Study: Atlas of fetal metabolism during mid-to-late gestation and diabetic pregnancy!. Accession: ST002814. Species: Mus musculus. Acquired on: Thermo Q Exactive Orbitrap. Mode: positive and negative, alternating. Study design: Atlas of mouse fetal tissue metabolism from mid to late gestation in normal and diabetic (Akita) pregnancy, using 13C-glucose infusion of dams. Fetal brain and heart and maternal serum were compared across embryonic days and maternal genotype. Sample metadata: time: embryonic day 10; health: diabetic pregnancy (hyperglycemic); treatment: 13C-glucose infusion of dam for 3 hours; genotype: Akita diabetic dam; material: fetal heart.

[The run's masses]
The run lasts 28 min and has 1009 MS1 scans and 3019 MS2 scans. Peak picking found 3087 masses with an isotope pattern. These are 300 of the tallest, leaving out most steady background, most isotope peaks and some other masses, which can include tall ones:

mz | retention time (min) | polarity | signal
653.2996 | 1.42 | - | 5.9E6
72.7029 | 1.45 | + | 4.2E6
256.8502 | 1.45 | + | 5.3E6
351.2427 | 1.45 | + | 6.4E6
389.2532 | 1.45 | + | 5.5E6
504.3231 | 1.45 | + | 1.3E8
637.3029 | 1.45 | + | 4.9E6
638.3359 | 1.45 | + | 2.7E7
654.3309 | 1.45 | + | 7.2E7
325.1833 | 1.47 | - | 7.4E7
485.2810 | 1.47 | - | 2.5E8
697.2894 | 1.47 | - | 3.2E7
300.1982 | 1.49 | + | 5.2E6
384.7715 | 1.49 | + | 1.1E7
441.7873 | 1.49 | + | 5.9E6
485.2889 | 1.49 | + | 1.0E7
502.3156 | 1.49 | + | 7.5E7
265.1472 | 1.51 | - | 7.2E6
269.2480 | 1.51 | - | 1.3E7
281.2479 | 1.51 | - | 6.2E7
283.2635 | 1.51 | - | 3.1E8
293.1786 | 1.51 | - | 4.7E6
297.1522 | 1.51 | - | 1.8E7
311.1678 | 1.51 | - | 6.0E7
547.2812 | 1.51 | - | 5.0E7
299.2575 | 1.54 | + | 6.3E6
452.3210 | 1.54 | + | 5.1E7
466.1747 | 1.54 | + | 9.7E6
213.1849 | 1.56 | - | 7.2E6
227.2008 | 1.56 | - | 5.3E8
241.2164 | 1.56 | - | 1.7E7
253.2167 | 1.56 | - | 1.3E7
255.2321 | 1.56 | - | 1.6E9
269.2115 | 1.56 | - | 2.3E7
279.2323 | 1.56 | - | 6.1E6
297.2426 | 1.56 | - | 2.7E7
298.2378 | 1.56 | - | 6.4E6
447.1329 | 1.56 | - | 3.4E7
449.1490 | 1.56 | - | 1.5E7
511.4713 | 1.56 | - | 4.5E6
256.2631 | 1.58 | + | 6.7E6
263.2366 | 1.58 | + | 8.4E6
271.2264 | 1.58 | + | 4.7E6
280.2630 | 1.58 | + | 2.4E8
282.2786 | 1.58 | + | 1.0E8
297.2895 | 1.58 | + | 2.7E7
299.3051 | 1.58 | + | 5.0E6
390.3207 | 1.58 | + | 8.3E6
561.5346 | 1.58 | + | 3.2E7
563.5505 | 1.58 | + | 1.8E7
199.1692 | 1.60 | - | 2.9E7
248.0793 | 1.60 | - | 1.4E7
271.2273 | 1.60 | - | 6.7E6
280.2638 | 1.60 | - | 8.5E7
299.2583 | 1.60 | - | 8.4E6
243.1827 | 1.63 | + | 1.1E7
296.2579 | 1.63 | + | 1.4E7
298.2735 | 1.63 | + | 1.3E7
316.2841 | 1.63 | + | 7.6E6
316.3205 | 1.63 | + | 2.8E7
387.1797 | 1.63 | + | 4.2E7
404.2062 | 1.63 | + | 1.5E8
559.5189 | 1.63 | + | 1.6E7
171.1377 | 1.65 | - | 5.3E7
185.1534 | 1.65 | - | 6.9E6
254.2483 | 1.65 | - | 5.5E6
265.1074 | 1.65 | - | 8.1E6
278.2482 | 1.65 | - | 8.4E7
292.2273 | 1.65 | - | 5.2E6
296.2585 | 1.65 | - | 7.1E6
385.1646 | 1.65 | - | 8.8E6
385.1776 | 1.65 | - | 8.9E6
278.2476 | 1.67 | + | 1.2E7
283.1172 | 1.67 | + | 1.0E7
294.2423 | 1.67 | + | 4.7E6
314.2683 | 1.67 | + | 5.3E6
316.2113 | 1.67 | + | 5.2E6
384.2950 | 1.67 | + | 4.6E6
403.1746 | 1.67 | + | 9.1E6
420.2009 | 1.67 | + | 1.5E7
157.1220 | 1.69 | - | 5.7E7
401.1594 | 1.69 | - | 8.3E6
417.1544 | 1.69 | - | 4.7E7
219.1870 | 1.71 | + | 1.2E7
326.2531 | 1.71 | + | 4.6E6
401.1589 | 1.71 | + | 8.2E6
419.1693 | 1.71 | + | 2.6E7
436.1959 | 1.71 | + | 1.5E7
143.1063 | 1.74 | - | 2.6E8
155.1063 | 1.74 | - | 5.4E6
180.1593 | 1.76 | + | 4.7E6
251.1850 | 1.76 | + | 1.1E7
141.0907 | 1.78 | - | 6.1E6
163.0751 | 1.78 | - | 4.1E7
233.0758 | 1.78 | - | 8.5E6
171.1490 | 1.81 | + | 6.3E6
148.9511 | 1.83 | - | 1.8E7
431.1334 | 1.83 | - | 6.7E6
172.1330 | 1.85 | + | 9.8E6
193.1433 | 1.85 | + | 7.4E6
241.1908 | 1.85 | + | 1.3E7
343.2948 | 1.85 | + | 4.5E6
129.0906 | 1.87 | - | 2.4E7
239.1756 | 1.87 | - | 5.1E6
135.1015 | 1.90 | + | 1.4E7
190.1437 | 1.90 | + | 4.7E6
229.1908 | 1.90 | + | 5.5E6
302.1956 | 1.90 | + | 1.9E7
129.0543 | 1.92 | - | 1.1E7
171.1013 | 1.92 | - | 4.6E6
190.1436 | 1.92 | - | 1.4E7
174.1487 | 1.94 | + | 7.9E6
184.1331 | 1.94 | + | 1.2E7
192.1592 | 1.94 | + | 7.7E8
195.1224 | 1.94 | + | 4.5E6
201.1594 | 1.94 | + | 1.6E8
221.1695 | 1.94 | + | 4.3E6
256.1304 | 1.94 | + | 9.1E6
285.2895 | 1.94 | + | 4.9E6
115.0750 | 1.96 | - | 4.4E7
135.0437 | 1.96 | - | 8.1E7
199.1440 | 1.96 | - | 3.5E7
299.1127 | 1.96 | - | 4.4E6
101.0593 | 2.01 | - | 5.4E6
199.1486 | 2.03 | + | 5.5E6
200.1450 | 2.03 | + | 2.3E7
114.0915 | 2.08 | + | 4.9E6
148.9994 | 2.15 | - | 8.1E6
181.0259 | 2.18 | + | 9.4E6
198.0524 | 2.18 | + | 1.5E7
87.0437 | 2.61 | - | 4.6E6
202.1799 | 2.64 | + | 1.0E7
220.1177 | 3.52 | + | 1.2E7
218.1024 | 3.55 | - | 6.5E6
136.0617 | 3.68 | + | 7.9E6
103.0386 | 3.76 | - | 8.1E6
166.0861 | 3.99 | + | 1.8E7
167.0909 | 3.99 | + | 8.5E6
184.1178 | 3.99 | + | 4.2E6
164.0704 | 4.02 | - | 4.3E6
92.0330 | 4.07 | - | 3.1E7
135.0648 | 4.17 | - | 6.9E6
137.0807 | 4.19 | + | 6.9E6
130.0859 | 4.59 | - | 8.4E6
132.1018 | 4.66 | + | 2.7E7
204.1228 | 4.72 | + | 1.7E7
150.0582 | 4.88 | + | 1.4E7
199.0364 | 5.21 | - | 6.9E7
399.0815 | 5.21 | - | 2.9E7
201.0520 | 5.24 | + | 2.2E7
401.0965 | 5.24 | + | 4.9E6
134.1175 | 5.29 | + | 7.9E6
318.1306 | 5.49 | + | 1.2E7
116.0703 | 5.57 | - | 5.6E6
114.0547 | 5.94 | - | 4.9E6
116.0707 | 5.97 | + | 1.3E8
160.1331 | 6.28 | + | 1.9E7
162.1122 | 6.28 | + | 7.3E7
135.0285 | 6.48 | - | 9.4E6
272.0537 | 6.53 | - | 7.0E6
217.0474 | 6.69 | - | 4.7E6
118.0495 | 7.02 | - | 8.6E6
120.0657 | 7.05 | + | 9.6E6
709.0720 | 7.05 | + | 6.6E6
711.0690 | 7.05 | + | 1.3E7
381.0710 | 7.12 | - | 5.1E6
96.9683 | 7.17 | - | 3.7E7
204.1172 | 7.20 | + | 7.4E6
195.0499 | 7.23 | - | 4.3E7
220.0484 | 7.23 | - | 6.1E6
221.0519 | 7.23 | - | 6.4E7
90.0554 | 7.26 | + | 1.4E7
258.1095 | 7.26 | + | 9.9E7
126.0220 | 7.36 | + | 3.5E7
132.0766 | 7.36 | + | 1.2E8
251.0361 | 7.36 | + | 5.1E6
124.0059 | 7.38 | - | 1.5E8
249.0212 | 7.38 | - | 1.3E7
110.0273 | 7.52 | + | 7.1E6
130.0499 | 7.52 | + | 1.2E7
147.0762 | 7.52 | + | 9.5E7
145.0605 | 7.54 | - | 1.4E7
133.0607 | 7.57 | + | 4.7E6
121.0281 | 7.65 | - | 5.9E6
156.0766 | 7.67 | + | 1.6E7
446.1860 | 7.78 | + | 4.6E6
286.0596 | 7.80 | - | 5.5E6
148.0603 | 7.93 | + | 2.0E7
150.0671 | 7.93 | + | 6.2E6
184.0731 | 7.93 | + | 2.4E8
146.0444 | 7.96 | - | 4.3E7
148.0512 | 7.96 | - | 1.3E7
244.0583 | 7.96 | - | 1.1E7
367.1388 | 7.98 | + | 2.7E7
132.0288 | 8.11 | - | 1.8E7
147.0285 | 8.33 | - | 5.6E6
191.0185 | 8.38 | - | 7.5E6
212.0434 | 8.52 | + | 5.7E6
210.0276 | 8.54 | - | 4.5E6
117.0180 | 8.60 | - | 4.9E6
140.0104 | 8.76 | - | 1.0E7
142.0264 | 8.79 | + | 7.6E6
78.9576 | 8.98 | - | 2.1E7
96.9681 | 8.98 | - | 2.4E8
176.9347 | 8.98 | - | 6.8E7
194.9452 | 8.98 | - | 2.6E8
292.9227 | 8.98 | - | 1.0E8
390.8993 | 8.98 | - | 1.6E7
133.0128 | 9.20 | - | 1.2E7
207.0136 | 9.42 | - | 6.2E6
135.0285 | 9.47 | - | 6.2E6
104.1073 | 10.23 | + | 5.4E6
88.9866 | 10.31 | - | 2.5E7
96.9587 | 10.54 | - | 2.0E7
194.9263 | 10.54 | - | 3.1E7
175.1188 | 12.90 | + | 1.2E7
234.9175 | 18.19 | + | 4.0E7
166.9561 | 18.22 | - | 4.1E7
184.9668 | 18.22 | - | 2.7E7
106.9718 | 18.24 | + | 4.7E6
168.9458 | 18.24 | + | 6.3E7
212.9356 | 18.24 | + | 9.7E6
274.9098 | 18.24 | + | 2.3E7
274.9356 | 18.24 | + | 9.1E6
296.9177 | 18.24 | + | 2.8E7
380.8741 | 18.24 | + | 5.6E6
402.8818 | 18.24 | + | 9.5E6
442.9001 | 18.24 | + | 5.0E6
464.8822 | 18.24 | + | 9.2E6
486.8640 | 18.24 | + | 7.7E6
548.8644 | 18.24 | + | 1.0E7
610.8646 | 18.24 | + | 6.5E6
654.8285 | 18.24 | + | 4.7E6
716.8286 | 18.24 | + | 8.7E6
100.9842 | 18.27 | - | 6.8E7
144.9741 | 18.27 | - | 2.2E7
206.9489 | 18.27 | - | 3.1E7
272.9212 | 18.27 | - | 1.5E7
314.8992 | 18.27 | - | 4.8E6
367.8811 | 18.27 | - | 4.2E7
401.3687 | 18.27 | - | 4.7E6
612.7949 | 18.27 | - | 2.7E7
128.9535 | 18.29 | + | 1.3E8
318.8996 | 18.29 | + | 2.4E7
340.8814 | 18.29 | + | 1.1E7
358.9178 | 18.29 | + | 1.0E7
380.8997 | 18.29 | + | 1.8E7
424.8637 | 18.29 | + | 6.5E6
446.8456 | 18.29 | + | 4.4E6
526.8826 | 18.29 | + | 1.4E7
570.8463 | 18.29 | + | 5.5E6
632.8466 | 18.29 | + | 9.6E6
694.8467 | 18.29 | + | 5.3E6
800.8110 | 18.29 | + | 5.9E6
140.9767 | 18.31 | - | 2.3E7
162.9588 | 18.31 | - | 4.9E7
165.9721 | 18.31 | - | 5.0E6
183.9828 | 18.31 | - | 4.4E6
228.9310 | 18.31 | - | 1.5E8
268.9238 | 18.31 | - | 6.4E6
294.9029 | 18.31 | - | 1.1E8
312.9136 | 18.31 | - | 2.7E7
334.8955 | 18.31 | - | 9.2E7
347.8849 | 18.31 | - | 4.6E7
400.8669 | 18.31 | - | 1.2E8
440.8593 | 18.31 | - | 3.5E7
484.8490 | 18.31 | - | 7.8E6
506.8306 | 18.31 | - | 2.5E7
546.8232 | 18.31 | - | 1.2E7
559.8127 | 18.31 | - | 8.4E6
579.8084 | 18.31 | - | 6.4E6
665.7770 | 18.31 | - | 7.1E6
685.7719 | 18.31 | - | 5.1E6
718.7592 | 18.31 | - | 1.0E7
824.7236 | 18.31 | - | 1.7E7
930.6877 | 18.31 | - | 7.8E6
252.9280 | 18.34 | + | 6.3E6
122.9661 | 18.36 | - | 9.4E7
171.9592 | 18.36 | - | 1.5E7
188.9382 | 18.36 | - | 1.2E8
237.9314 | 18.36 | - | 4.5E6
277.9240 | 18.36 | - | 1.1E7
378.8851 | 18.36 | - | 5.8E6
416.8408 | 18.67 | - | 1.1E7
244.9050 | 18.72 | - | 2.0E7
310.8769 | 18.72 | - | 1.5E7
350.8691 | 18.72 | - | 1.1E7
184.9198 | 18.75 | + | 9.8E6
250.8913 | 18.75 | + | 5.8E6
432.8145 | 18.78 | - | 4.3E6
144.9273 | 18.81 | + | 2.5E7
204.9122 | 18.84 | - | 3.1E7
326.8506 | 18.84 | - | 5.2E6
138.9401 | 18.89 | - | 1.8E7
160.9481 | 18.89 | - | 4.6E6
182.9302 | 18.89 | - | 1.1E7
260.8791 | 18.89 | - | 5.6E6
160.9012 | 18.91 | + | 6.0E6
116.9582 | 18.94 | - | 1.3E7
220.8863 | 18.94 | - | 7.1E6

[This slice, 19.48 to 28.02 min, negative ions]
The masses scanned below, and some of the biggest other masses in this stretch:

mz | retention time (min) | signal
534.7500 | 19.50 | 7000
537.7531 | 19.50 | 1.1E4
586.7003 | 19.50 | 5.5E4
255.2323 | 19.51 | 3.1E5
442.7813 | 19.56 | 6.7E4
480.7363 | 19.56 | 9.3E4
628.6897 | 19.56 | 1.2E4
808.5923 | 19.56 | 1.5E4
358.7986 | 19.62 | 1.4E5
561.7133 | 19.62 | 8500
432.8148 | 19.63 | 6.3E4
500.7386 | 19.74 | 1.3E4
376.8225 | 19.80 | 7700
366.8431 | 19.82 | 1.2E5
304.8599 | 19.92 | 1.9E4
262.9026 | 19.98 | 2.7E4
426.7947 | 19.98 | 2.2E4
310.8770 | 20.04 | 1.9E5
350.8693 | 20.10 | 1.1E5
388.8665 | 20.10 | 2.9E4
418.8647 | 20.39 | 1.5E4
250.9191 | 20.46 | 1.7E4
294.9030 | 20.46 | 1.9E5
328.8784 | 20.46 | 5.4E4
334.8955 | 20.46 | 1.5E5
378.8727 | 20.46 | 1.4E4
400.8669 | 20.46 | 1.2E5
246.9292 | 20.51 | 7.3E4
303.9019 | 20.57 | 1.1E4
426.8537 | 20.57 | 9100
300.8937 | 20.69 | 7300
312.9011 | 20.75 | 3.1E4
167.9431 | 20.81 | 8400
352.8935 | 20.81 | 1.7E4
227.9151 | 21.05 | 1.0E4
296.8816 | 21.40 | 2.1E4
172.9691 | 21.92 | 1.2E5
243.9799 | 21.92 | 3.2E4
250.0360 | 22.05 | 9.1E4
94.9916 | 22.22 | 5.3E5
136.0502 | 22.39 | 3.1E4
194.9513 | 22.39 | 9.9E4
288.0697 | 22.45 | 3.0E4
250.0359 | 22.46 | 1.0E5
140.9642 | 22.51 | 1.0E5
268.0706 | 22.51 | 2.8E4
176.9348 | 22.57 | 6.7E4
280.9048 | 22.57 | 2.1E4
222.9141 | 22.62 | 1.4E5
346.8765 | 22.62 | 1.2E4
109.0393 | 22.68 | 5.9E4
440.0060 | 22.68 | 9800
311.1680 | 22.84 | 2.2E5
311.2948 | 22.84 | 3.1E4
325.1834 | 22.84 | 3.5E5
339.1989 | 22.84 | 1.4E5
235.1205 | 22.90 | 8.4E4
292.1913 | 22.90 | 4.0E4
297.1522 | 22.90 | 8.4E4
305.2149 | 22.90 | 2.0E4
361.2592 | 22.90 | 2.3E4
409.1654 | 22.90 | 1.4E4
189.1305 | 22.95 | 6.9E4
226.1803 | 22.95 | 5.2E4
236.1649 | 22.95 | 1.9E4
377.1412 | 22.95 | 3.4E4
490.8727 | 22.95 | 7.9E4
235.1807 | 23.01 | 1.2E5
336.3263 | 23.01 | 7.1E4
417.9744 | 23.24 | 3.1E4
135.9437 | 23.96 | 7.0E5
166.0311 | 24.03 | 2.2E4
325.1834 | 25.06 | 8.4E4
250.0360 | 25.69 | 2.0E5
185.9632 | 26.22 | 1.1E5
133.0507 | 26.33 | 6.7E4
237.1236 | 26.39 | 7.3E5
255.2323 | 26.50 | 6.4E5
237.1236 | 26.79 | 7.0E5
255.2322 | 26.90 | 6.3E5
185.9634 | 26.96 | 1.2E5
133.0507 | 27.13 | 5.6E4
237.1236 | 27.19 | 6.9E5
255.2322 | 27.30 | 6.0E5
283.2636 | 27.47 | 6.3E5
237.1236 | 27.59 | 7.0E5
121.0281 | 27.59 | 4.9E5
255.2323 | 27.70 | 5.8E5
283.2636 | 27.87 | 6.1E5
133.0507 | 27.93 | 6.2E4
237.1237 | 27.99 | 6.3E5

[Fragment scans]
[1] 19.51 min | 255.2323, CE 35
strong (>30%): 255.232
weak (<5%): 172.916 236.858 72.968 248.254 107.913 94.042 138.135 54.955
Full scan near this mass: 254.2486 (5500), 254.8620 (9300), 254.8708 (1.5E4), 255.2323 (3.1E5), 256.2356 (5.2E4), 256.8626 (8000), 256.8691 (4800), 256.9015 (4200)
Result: Ion formula C16H31O2-; adduct and structure open. A better scan would help confirm this.

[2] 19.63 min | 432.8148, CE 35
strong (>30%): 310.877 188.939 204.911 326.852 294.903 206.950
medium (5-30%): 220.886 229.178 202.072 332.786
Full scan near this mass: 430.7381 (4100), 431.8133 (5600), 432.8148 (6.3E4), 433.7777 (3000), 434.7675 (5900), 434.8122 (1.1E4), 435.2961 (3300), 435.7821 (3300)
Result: Reads as inorganic or metal-containing ion.

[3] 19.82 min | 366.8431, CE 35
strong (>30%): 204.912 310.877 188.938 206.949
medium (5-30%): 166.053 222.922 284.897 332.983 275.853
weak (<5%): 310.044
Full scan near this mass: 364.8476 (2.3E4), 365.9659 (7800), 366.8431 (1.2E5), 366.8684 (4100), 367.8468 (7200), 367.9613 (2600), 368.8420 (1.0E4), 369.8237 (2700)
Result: Reads as inorganic or metal-containing ion.

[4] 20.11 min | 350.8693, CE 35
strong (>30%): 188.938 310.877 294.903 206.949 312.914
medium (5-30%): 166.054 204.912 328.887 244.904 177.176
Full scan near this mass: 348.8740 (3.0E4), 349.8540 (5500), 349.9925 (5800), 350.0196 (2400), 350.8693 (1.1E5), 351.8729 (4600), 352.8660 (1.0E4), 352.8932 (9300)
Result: Reads as inorganic or metal-containing ion.

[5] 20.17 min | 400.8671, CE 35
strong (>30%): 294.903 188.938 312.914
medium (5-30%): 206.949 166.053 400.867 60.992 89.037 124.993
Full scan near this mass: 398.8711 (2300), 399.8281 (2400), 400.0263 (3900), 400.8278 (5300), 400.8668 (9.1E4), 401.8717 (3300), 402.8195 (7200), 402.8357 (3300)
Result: Reads as inorganic or metal-containing ion.

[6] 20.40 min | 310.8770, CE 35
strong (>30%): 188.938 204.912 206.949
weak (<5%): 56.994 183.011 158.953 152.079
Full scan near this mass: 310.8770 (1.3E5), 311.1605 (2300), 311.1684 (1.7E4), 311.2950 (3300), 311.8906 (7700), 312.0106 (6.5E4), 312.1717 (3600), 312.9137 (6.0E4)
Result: Reads as inorganic or metal-containing ion.

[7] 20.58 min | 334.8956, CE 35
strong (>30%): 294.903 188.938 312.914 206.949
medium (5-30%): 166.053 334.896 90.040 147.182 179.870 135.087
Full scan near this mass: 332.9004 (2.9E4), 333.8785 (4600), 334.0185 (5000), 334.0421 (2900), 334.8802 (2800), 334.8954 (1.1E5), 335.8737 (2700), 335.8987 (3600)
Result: Reads as inorganic or metal-containing ion.

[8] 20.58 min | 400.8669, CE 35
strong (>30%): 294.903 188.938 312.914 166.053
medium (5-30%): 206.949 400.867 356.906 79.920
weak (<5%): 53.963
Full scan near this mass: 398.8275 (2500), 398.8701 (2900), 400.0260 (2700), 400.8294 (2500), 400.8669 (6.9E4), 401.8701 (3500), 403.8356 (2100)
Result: Reads as inorganic or metal-containing ion.

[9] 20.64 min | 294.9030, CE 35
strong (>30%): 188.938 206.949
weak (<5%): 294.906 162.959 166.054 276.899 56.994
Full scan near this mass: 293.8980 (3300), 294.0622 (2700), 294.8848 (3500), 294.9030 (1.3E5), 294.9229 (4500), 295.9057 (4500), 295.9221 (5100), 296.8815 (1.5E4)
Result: Reads as inorganic or metal-containing ion.

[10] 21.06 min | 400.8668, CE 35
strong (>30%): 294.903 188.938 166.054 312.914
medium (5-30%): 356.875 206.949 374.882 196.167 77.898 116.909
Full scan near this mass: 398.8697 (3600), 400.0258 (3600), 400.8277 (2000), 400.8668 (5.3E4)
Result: Reads as inorganic or metal-containing ion.

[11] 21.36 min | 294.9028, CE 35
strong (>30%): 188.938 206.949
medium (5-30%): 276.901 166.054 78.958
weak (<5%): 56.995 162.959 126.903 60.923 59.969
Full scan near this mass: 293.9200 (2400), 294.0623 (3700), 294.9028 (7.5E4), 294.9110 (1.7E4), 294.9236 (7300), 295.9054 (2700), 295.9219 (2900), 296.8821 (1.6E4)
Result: Reads as inorganic or metal-containing ion.

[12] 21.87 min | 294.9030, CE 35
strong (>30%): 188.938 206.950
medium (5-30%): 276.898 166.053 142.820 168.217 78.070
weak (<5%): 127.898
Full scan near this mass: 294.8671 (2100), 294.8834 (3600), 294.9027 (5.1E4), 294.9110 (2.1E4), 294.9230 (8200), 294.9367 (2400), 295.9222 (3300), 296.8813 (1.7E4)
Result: Reads as inorganic or metal-containing ion.

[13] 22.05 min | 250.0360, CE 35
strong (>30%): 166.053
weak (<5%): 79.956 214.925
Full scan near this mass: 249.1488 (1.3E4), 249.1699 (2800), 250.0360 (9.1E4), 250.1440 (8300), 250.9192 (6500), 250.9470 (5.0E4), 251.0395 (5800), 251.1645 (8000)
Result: Candidate ion formulas, none certain: C8H9FNO7- 0.93. The first would be C8H10FNO7 as [M-H]-. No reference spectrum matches.

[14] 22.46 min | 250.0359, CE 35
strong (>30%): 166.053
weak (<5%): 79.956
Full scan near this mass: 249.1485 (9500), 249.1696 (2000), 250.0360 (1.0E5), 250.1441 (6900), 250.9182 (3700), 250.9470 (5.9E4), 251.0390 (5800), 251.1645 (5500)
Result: Formula C8H10FNO7 ([M-H]-), rings plus double bonds: 4. No structure assigned.
Fragment ions: 166.053: C5H9FNO4- (loss of C3O3)

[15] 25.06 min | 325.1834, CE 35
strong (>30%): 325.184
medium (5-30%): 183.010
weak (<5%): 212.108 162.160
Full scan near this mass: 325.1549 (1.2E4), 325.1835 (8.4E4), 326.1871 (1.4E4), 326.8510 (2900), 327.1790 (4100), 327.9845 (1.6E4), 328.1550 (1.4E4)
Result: Best ion formula, uncertain: C18H29O3S-.

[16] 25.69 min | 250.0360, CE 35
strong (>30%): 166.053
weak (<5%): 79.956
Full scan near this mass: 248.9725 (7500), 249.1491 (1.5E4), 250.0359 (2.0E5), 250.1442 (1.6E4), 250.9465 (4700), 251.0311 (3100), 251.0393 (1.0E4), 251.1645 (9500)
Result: Candidate ion formulas, none certain: C8H9FNO7- 0.99. The first would be C8H10FNO7 as [M-H]-. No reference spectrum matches.

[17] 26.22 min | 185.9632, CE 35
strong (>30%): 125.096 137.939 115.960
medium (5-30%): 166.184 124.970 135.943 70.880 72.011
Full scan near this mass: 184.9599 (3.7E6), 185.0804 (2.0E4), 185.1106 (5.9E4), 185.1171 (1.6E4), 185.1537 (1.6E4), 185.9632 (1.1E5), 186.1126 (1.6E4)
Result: Reads as inorganic or metal-containing ion. A better scan would help confirm this.

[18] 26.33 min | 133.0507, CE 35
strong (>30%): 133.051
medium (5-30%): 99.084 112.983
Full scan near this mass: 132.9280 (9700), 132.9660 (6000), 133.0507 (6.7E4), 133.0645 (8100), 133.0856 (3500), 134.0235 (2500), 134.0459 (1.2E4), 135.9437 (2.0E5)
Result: Ion formula C5H9O4-; adduct and structure open. A better scan would help confirm this.

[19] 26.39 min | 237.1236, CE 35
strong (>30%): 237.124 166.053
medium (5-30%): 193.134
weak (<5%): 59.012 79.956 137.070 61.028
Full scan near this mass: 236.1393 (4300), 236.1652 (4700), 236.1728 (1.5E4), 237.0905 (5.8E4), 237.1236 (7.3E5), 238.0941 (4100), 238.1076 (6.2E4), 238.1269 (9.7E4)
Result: Best ion formula, uncertain: C12H17N2O3-. A better scan would help confirm this.

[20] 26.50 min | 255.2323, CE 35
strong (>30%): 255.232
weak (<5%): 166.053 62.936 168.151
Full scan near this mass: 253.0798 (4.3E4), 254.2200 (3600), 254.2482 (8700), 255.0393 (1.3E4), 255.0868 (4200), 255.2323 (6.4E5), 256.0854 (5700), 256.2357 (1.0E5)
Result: Best ion formula, uncertain: C16H31O2-.

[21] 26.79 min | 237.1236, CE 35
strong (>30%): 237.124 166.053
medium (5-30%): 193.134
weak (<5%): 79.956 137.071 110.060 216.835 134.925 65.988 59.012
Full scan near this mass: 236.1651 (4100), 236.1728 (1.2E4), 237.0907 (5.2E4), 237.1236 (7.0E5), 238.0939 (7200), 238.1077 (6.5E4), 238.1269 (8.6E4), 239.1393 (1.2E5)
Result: Best ion formula, uncertain: C12H17N2O3-. A better scan would help confirm this.

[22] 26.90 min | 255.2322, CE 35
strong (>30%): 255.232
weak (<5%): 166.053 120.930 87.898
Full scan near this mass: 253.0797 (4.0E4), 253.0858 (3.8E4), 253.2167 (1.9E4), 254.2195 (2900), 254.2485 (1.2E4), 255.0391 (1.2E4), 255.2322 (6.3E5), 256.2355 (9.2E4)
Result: Best ion formula, uncertain: C16H31O2-.

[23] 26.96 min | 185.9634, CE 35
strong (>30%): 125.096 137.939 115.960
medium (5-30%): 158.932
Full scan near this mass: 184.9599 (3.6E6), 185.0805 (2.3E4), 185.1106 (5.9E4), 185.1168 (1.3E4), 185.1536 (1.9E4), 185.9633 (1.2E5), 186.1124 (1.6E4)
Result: Reads as inorganic or metal-containing ion.

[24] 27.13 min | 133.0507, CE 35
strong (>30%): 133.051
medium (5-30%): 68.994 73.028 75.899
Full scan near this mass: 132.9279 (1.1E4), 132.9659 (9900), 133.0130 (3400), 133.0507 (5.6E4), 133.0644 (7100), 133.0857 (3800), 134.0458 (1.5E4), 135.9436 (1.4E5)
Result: Best ion formula, uncertain: C5H9O4-.

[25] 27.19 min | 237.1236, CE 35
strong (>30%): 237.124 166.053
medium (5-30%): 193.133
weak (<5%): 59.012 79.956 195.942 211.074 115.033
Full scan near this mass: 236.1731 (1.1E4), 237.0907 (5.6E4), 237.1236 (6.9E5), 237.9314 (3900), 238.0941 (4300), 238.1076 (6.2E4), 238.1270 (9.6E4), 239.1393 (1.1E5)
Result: Best ion formula, uncertain: C12H17N2O3-. A better scan would help confirm this.

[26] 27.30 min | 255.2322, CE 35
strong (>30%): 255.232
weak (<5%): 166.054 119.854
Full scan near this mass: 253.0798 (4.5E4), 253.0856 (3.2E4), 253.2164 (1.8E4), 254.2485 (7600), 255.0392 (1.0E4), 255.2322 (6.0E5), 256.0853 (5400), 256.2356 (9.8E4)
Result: Ion formula C16H31O2-; adduct and structure open. A better scan would help confirm this.

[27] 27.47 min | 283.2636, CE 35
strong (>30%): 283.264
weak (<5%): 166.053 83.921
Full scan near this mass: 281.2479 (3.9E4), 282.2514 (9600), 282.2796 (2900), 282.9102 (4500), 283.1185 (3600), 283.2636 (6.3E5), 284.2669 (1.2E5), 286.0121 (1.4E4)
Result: Ion formula C18H35O2-; adduct and structure open. A better scan would help confirm this.

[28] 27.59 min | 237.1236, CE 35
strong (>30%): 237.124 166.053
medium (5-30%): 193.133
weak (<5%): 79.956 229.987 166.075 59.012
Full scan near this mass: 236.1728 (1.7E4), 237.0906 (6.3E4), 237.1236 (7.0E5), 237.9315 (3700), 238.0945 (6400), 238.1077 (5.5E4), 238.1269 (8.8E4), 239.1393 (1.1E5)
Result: Best ion formula, uncertain: C12H17N2O3-. A better scan would help confirm this.

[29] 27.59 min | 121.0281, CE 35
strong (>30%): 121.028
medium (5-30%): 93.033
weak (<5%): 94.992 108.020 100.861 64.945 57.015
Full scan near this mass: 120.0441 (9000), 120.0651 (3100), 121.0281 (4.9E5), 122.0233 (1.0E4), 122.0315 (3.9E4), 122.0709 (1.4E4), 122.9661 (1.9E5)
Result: Losses from the precursor: CO to 93.033. Fragments with one fitting formula: 108.020 C4H2N3O-. Formula: undetermined. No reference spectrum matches.

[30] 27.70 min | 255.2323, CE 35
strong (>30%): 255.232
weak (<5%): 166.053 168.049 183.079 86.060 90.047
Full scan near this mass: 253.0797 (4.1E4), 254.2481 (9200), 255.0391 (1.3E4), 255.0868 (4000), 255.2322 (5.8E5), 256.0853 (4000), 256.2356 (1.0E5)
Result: Best ion formula, uncertain: C16H31O2-.

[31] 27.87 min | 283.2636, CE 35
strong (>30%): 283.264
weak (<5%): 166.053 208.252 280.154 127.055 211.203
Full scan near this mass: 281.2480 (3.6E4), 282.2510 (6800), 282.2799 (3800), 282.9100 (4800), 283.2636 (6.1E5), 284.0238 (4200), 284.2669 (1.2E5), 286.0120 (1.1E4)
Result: Best ion formula, uncertain: C18H35O2-.

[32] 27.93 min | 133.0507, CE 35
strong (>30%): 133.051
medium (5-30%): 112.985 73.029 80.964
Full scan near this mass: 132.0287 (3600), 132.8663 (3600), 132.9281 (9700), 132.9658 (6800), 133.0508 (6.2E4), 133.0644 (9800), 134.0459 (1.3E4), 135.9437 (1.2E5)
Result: Best ion formula, uncertain: C5H9O4-.

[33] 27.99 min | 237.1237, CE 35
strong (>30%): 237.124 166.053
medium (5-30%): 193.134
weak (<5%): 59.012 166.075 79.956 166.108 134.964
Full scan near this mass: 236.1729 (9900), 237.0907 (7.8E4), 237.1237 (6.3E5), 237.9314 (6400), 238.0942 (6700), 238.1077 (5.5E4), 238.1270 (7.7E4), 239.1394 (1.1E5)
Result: Best ion formula, uncertain: C12H17N2O3-. A better scan would help confirm this.

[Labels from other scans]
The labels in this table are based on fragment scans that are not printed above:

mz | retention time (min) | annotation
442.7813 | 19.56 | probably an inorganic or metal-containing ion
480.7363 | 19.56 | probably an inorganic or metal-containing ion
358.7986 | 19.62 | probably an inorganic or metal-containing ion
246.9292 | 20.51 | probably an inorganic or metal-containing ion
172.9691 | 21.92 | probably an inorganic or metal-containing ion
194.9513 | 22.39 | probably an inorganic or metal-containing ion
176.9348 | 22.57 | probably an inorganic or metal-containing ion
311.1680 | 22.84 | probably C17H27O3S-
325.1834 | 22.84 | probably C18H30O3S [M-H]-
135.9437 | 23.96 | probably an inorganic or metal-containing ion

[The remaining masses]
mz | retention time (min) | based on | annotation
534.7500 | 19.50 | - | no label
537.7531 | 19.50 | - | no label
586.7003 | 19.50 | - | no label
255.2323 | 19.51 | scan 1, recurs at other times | probably C16H31O2- (perhaps background, or a peak's tail)
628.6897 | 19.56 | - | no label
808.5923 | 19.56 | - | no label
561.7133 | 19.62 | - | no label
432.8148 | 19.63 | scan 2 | probably an inorganic or metal-containing ion
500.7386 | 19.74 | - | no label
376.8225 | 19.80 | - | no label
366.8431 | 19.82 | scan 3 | probably an inorganic or metal-containing ion
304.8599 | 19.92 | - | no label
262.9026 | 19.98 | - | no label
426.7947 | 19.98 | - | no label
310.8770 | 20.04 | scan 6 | probably an inorganic or metal-containing ion
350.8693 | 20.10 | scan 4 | probably an inorganic or metal-containing ion
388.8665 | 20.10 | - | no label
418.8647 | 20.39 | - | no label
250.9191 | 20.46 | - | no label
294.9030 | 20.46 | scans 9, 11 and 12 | probably an inorganic or metal-containing ion
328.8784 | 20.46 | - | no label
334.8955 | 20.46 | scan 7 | probably an inorganic or metal-containing ion
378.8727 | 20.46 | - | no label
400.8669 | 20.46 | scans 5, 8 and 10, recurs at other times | probably an inorganic or metal-containing ion (perhaps background, or a peak's tail)
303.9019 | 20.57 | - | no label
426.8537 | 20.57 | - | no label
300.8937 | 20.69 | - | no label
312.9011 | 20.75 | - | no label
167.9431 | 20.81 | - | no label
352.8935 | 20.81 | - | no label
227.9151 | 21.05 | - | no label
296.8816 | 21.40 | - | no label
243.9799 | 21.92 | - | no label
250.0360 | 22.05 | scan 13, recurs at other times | no label (perhaps background, or a peak's tail)
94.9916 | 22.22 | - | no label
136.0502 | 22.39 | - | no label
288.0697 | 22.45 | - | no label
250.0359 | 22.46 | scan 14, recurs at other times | probably C8H10FNO7 [M-H]- (perhaps background, or a peak's tail)
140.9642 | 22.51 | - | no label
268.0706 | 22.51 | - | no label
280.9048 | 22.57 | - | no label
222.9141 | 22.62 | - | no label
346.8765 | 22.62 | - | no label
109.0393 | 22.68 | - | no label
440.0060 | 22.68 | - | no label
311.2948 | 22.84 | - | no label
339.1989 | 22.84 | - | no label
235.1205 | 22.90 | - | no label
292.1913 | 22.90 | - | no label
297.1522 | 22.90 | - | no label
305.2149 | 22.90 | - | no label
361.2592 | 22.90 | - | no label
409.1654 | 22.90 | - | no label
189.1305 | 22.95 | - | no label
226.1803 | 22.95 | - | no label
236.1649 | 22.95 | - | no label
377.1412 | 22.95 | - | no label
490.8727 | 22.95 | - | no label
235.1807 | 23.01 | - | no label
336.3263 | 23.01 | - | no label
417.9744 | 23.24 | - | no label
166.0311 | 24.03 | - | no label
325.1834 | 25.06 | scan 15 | tentatively C18H29O3S-
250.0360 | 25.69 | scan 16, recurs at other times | no label (perhaps background, or a peak's tail)
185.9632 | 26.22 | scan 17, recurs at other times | probably an inorganic or metal-containing ion (perhaps background, or a peak's tail)
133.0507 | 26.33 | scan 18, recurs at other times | probably C5H9O4- (perhaps background, or a peak's tail)
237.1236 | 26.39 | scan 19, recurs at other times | tentatively C12H17N2O3- (perhaps background, or a peak's tail)
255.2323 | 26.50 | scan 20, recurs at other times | tentatively C16H31O2- (perhaps background, or a peak's tail)
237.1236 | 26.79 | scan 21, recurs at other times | tentatively C12H17N2O3- (perhaps background, or a peak's tail)
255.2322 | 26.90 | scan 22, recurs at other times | tentatively C16H31O2- (perhaps background, or a peak's tail)
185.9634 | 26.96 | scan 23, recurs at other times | probably an inorganic or metal-containing ion (perhaps background, or a peak's tail)
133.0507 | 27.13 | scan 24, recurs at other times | tentatively C5H9O4- (perhaps background, or a peak's tail)
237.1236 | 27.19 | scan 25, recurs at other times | tentatively C12H17N2O3- (perhaps background, or a peak's tail)
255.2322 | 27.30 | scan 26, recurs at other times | probably C16H31O2- (perhaps background, or a peak's tail)
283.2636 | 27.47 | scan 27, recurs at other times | probably C18H35O2- (perhaps background, or a peak's tail)
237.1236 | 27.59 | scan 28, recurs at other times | tentatively C12H17N2O3- (perhaps background, or a peak's tail)
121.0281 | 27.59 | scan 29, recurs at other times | no label (perhaps background, or a peak's tail)
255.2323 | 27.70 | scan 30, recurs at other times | tentatively C16H31O2- (perhaps background, or a peak's tail)
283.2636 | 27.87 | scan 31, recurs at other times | tentatively C18H35O2- (perhaps background, or a peak's tail)
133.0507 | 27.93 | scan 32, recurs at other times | tentatively C5H9O4- (perhaps background, or a peak's tail)
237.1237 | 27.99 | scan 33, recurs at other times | tentatively C12H17N2O3- (perhaps background, or a peak's tail)